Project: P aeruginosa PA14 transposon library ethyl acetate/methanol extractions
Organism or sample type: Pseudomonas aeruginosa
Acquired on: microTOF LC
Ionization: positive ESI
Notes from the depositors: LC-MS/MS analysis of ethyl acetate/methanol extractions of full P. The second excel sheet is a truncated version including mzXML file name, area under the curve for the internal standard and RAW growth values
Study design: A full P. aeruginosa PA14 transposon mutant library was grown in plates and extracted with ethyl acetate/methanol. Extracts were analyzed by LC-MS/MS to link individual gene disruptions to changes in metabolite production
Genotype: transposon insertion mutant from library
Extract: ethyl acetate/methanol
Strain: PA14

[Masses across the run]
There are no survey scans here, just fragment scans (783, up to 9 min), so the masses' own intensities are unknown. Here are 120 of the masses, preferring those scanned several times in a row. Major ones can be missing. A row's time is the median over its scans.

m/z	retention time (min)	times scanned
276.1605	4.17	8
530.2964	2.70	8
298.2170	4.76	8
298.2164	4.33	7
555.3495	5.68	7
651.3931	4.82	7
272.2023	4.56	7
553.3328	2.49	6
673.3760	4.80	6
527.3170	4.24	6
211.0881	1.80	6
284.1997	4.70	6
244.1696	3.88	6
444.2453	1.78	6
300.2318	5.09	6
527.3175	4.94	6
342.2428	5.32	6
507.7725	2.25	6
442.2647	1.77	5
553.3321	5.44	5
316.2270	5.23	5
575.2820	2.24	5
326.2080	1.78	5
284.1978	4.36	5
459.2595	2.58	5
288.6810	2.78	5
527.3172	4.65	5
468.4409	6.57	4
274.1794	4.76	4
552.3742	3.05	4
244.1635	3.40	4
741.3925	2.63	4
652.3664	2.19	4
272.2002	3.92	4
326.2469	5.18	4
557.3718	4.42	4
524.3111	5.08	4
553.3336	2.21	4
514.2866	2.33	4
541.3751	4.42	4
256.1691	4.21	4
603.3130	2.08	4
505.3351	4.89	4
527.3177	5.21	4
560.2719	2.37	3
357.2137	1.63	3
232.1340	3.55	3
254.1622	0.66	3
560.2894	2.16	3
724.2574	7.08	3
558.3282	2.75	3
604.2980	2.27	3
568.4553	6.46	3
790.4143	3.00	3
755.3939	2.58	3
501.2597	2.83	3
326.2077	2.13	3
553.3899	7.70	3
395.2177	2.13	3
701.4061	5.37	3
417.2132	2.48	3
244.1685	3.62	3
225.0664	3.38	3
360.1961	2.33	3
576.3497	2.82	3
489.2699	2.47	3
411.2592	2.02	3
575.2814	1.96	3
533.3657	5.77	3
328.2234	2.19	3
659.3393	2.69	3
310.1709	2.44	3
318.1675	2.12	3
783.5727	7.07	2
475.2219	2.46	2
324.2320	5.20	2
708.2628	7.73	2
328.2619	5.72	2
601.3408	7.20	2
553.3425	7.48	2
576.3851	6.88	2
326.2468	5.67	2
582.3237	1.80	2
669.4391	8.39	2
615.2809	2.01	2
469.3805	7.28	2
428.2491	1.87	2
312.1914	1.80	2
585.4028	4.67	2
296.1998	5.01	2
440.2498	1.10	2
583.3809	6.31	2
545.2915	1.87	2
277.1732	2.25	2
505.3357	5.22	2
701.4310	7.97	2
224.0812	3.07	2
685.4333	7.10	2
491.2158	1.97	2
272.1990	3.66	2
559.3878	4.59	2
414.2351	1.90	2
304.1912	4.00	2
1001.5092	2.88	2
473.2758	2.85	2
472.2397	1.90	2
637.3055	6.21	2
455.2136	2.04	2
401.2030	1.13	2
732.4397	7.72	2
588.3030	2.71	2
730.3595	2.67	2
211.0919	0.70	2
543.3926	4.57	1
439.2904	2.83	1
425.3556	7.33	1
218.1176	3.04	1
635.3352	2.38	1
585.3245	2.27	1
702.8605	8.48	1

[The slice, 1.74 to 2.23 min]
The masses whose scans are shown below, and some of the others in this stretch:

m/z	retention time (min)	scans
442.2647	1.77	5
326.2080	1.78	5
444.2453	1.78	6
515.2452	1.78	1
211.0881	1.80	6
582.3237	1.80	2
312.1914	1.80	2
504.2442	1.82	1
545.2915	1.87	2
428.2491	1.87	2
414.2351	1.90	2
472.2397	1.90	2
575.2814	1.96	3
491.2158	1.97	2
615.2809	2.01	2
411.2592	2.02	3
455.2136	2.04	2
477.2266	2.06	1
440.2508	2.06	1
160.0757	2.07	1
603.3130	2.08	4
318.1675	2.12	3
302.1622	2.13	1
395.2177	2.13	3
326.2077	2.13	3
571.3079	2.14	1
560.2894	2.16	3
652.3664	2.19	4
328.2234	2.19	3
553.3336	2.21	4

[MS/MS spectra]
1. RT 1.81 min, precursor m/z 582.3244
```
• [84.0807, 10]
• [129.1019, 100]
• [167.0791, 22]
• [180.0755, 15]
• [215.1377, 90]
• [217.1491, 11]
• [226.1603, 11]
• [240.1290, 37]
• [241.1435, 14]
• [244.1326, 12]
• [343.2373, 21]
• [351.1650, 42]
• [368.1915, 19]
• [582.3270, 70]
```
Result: C26H44N7O8+; most likely C26H43N7O8 as [M+H]+. No structure assigned.
Peak formulas, by exact mass: 84.0807 C5H10N+ | 129.1019 C6H13N2O+ | 180.0755 C8H10N3O2+ | 215.1377 C10H19N2O3+ | 240.1290 C6H18N5O5+ | 582.3270 C26H44N7O8+ precursor
Ranked candidates for C26H43N7O8 [M+H]+: CC(C)C(NC(=O)C1CCCN1C(=O)C(CCCCN)NC(=O)C(CCC(N)=O)NC(=O)C1CCC(=O)N1)C(=O)O (in silico) 0.17 | not listed 0.83

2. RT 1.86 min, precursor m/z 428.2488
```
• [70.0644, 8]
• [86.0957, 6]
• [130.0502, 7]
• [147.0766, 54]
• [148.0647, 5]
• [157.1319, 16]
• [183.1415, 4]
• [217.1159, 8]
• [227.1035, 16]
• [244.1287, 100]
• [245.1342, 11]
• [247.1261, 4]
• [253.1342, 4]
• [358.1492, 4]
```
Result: C19H34N5O6+; most likely C19H33N5O6 as [M+H]+. No structure assigned. Class: Polypeptides. A better scan would help confirm this.
Peak formulas, by exact mass: 70.0644 C4H8N+ | 86.0957 C5H12N+ | 130.0502 C5H8NO3+ | 147.0766 C5H11N2O3+ | 227.1035 C10H15N2O4+ | 244.1287 C10H18N3O4+ (C9H16N2O2 lost) | 253.1342 C16H17N2O+
Ranked candidates for C19H33N5O6 [M+H]+: CCC(C)C(NC(=O)C(C)N)C(=O)N1CCCC1C(=O)NC(CCC(N)=O)C(=O)O (in silico) 0.11 | CC(C)CC(NC(=O)C(C)N)C(=O)N1CCCC1C(=O)NC(CCC(N)=O)C(=O)O (in silico) 0.07 | not listed 0.82

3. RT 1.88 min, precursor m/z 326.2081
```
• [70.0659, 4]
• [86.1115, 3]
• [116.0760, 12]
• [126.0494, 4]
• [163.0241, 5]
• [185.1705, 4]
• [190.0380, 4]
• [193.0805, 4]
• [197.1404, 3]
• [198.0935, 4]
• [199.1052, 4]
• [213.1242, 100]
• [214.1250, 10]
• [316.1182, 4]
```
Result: C16H28N3O4+; most likely C16H27N3O4 as [M+H]+. No structure assigned.
Peak formulas, by exact mass: 70.0659 C4H8N+ | 198.0935 C13H12NO+ | 213.1242 C10H17N2O3+ (C6H11NO lost)
Ranked candidates for C16H27N3O4 [M+H]+: Ile-Pro-Pro, CCC(C)C(N)C(=O)N1CCCC1C(=O)N1CCCC1C(=O)O 0.38 | Leu-Pro-Pro, CC(C)CC(N)C(=O)N1CCCC1C(=O)N1CCCC1C(=O)O 0.27 | not listed 0.35

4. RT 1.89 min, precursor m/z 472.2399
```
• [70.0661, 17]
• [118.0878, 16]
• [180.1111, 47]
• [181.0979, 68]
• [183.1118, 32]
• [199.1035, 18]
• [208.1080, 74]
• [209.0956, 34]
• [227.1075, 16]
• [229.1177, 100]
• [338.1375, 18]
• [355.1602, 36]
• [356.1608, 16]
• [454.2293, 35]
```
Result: C20H34N5O8+; most likely C20H33N5O8 as [M+H]+. No structure assigned. A better scan would help confirm this.
Peak formulas, by exact mass: 70.0661 C4H8N+ | 118.0878 C5H12NO2+ | 181.0979 C9H13N2O2+ | 183.1118 C9H15N2O2+ | 199.1035 C4H15N4O5+ | 208.1080 C10H14N3O2+ | 209.0956 C15H13O+ | 227.1075 C15H15O2+ | 229.1177 C10H17N2O4+ | 355.1602 C15H23N4O6+ (C5H11NO2 lost) | 454.2293 C20H32N5O7+ (H2O lost)

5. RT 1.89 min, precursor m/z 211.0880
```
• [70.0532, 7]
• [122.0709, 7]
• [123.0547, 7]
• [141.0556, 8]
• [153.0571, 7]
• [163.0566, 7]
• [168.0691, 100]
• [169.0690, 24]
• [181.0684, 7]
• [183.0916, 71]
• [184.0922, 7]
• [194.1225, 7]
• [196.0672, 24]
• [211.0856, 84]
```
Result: Likely Pyocyanin, C[n+]1c2ccccc2nc2c([O-])cccc21 (C13H10N2O, [M+H]+).
Peak formulas, by exact mass: 123.0547 C6H7N2O+ (C7H4 lost) | 183.0916 C12H11N2+ (CO lost) | 211.0856 C13H11N2O+ precursor
Ranked candidates for C13H10N2O [M+H]+: Pyocyanin, C[n+]1c2ccccc2nc2c([O-])cccc21 0.85 | not listed 0.15

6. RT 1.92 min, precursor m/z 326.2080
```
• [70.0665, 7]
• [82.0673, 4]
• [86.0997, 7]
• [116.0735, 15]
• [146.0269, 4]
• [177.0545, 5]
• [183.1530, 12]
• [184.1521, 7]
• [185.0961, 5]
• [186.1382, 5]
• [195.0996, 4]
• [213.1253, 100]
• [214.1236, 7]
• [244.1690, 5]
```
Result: Tentatively Ile-Pro-Pro, CCC(C)C(N)C(=O)N1CCCC1C(=O)N1CCCC1C(=O)O or a related isomer (C16H27N3O4, [M+H]+). Class: Polypeptides.
Peak formulas, by exact mass: 70.0665 C4H8N+ | 177.0545 C10H9O3+ | 185.0961 C13H13O+ | 214.1236 C14H16NO+
Ranked candidates for C16H27N3O4 [M+H]+: Ile-Pro-Pro, CCC(C)C(N)C(=O)N1CCCC1C(=O)N1CCCC1C(=O)O 0.34 | Leu-Pro-Pro, CC(C)CC(N)C(=O)N1CCCC1C(=O)N1CCCC1C(=O)O 0.30 | not listed 0.36

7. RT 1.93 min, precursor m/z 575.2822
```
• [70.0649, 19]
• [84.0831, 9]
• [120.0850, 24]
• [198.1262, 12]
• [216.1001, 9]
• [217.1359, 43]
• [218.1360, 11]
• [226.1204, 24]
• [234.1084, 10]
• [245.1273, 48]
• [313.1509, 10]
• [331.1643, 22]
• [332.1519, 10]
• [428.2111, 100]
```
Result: [M+H]+ of C27H38N6O8; probably NC(=O)CCC(NC(=O)C1CCCN1C(=O)C1CCCN1C(=O)C(N)Cc1ccccc1)C(=O)NC(CO)C(=O)O or a near isomer.
Peak formulas, by exact mass: 70.0649 C4H8N+ | 198.1262 C14H16N+ | 217.1359 C13H17N2O+ | 234.1084 C8H16N3O5+

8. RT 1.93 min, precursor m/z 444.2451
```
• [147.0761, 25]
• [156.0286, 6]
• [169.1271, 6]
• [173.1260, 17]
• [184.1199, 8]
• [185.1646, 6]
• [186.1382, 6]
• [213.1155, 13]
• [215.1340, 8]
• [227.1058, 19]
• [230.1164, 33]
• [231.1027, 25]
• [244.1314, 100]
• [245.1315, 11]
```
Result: C19H34N5O7+; most likely C19H33N5O7 as [M+H]+. No structure assigned. A better scan would help confirm this.
Peak formulas, by exact mass: 147.0761 C5H11N2O3+ | 184.1199 C7H14N5O+ | 185.1646 C10H21N2O+ | 227.1058 C15H15O2+ | 230.1164 C14H16NO2+ | 231.1027 C14H15O3+
Ranked candidates for C19H33N5O7 [M+H]+: CC(C)C(NC(=O)C1CCCN1C(=O)C(NC(=O)C(N)CCC(N)=O)C(C)O)C(=O)O (in silico) 0.10 | not listed 0.90

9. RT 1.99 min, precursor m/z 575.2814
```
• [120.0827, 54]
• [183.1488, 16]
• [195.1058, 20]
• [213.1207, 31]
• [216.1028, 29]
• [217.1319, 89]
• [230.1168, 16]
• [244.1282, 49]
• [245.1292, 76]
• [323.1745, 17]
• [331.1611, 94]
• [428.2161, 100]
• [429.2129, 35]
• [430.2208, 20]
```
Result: Tentatively NC(=O)CCC(NC(=O)C1CCCN1C(=O)C1CCCN1C(=O)C(N)Cc1ccccc1)C(=O)NC(CO)C(=O)O or a related isomer (C27H38N6O8, [M+H]+). A better scan would help confirm this.
Peak formulas, by exact mass: 183.1488 C10H19N2O+ | 213.1207 C5H17N4O5+ | 216.1028 C13H14NO2+ | 230.1168 C14H16NO2+ | 244.1282 C10H18N3O4+ | 245.1292 C14H17N2O2+ | 331.1611 C13H23N4O6+

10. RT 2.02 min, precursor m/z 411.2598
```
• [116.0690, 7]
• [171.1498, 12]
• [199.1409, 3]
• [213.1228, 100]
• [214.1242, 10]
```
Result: [M+H]+ of C20H34N4O5; probably CC(C)C(N)C(=O)NC(C(=O)N1CCCC1C(=O)N1CCCC1C(=O)O)C(C)C or a near isomer. Class: Polypeptides.
Peak formulas, by exact mass: 171.1498 C9H19N2O+ | 213.1228 C10H17N2O3+ (C10H18N2O2 lost)

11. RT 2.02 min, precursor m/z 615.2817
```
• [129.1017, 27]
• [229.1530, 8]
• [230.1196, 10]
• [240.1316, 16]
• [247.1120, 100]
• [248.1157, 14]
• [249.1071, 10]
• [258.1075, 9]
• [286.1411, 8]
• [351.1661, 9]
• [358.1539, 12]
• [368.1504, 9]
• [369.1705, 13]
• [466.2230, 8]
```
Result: C26H43N6O9S+; most likely C26H42N6O9S as [M+H]+. No structure assigned. Class: Polypeptides. A better scan would help confirm this.
Peak formulas, by exact mass: 129.1017 C6H13N2O+ | 229.1530 C11H21N2O3+
Ranked candidates for C26H42N6O9S [M+H]+: CSCCC(NC(=O)C1CCCN1C(=O)C(CCC(=O)O)NC(=O)C(CCCCN)NC(=O)C1CCC(=O)N1)C(=O)O (in silico) 0.19 | not listed 0.81

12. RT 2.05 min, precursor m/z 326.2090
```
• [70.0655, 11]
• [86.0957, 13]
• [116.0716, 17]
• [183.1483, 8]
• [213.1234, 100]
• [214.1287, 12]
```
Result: Tentatively Ile-Pro-Pro, CCC(C)C(N)C(=O)N1CCCC1C(=O)N1CCCC1C(=O)O or a related isomer (C16H27N3O4, [M+H]+).
Peak formulas, by exact mass: 70.0655 C4H8N+ | 86.0957 C5H12N+ | 116.0716 C5H10NO2+ | 183.1483 C10H19N2O+ (C6H9NO3 lost) | 213.1234 C10H17N2O3+ (C6H11NO lost)
Ranked candidates for C16H27N3O4 [M+H]+: Ile-Pro-Pro, CCC(C)C(N)C(=O)N1CCCC1C(=O)N1CCCC1C(=O)O 0.32 | Leu-Pro-Pro, CC(C)CC(N)C(=O)N1CCCC1C(=O)N1CCCC1C(=O)O 0.26 | not listed 0.42

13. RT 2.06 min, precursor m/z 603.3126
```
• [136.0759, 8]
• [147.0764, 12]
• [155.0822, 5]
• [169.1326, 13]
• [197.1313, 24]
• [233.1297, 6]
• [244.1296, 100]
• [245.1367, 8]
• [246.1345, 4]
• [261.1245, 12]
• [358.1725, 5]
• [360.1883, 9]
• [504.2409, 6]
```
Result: [M+H]+ of C29H42N6O8; probably CC(C)C(N)C(=O)N1CCCC1C(=O)NC(Cc1ccc(O)cc1)C(=O)N1CCCC1C(=O)NC(CCC(N)=O)C(=O)O or a near isomer. Class: Polypeptides. A better scan would help confirm this.
Peak formulas, by exact mass: 136.0759 C8H10NO+ | 147.0764 C5H11N2O3+ | 155.0822 C7H11N2O2+ | 169.1326 C9H17N2O+ | 197.1313 C15H17+ | 244.1296 C10H18N3O4+ | 504.2409 C24H34N5O7+ (C5H9NO lost)

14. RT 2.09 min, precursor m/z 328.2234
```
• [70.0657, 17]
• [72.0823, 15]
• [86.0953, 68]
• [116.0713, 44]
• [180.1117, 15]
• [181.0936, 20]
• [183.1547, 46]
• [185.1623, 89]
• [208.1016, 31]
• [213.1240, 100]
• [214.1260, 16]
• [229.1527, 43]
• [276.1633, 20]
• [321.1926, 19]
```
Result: C16H30N3O4+; most likely C16H29N3O4 as [M+H]+. No structure assigned.
Peak formulas, by exact mass: 70.0657 C4H8N+ | 72.0823 C4H10N+ | 86.0953 C5H12N+ | 116.0713 C5H10NO2+ | 180.1117 C9H14N3O+ (C7H16O3 lost) | 213.1240 C10H17N2O3+ (C6H13NO lost) | 229.1527 C11H21N2O3+ (C5H9NO lost)
Ranked candidates for C16H29N3O4 [M+H]+: Ile-Val-Pro, CCC(C)C(N)C(=O)NC(C(=O)N1CCCC1C(=O)O)C(C)C 0.15 | Leu-Val-Pro, CC(C)CC(N)C(=O)NC(C(=O)N1CCCC1C(=O)O)C(C)C 0.14 | Val-Ile-Pro, CCC(C)C(NC(=O)C(N)C(C)C)C(=O)N1CCCC1C(=O)O 0.10 | Val-Leu-Pro, CC(C)CC(NC(=O)C(N)C(C)C)C(=O)N1CCCC1C(=O)O 0.07 | not listed 0.54

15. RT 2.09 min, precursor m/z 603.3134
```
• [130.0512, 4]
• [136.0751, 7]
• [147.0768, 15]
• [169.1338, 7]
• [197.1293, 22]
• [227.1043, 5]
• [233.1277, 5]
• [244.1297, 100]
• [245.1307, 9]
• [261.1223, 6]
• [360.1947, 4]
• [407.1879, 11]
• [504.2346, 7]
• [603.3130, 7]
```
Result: [M+H]+ of C29H42N6O8; probably CC(C)C(N)C(=O)N1CCCC1C(=O)NC(Cc1ccc(O)cc1)C(=O)N1CCCC1C(=O)NC(CCC(N)=O)C(=O)O or a near isomer.
Peak formulas, by exact mass: 136.0751 C8H10NO+ | 147.0768 C5H11N2O3+ | 169.1338 C9H17N2O+ | 197.1293 C10H17N2O2+ | 233.1277 C13H17N2O2+ | 244.1297 C10H18N3O4+ | 504.2346 C25H34N3O8+ (C4H9N3 lost) | 603.3130 C29H43N6O8+ precursor

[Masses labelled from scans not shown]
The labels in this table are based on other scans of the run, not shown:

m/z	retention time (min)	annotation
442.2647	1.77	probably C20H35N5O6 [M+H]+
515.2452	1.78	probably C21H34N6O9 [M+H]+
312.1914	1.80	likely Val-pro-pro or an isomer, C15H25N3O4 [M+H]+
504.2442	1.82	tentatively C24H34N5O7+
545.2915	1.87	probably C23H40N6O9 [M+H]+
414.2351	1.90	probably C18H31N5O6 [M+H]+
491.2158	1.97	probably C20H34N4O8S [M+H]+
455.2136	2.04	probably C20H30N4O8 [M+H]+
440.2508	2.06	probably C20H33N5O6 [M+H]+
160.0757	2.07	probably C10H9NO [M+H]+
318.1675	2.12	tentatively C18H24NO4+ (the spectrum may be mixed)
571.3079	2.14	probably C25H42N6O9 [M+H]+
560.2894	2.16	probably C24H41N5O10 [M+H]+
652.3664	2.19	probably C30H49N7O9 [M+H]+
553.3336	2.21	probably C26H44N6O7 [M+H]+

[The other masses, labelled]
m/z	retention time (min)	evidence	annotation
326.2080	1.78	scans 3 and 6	tentatively Ile-Pro-Pro or an isomer, C16H27N3O4 [M+H]+
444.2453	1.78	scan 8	probably C19H33N5O7 [M+H]+
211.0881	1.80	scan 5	likely Pyocyanin, C13H10N2O [M+H]+
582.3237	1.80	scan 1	probably C26H43N7O8 [M+H]+
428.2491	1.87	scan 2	probably C19H33N5O6 [M+H]+
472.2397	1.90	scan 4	probably C20H33N5O8 [M+H]+
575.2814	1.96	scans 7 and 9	likely NC(=O)CCC(NC(=O)C1CCCN1C(=O)C1CCCN1C(=O)C(N)Cc1ccccc1)C(=O)NC(CO)C(=O)O or an isomer, C27H38N6O8 [M+H]+
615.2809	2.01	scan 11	probably C26H42N6O9S [M+H]+
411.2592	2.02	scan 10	likely CC(C)C(N)C(=O)NC(C(=O)N1CCCC1C(=O)N1CCCC1C(=O)O)C(C)C or an isomer, C20H34N4O5 [M+H]+
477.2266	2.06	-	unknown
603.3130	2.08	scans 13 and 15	likely CC(C)C(N)C(=O)N1CCCC1C(=O)NC(Cc1ccc(O)cc1)C(=O)N1CCCC1C(=O)NC(CCC(N)=O)C(=O)O or an isomer, C29H42N6O8 [M+H]+
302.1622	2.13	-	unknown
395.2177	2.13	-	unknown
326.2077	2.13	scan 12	tentatively Ile-Pro-Pro or an isomer, C16H27N3O4 [M+H]+
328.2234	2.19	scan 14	probably C16H29N3O4 [M+H]+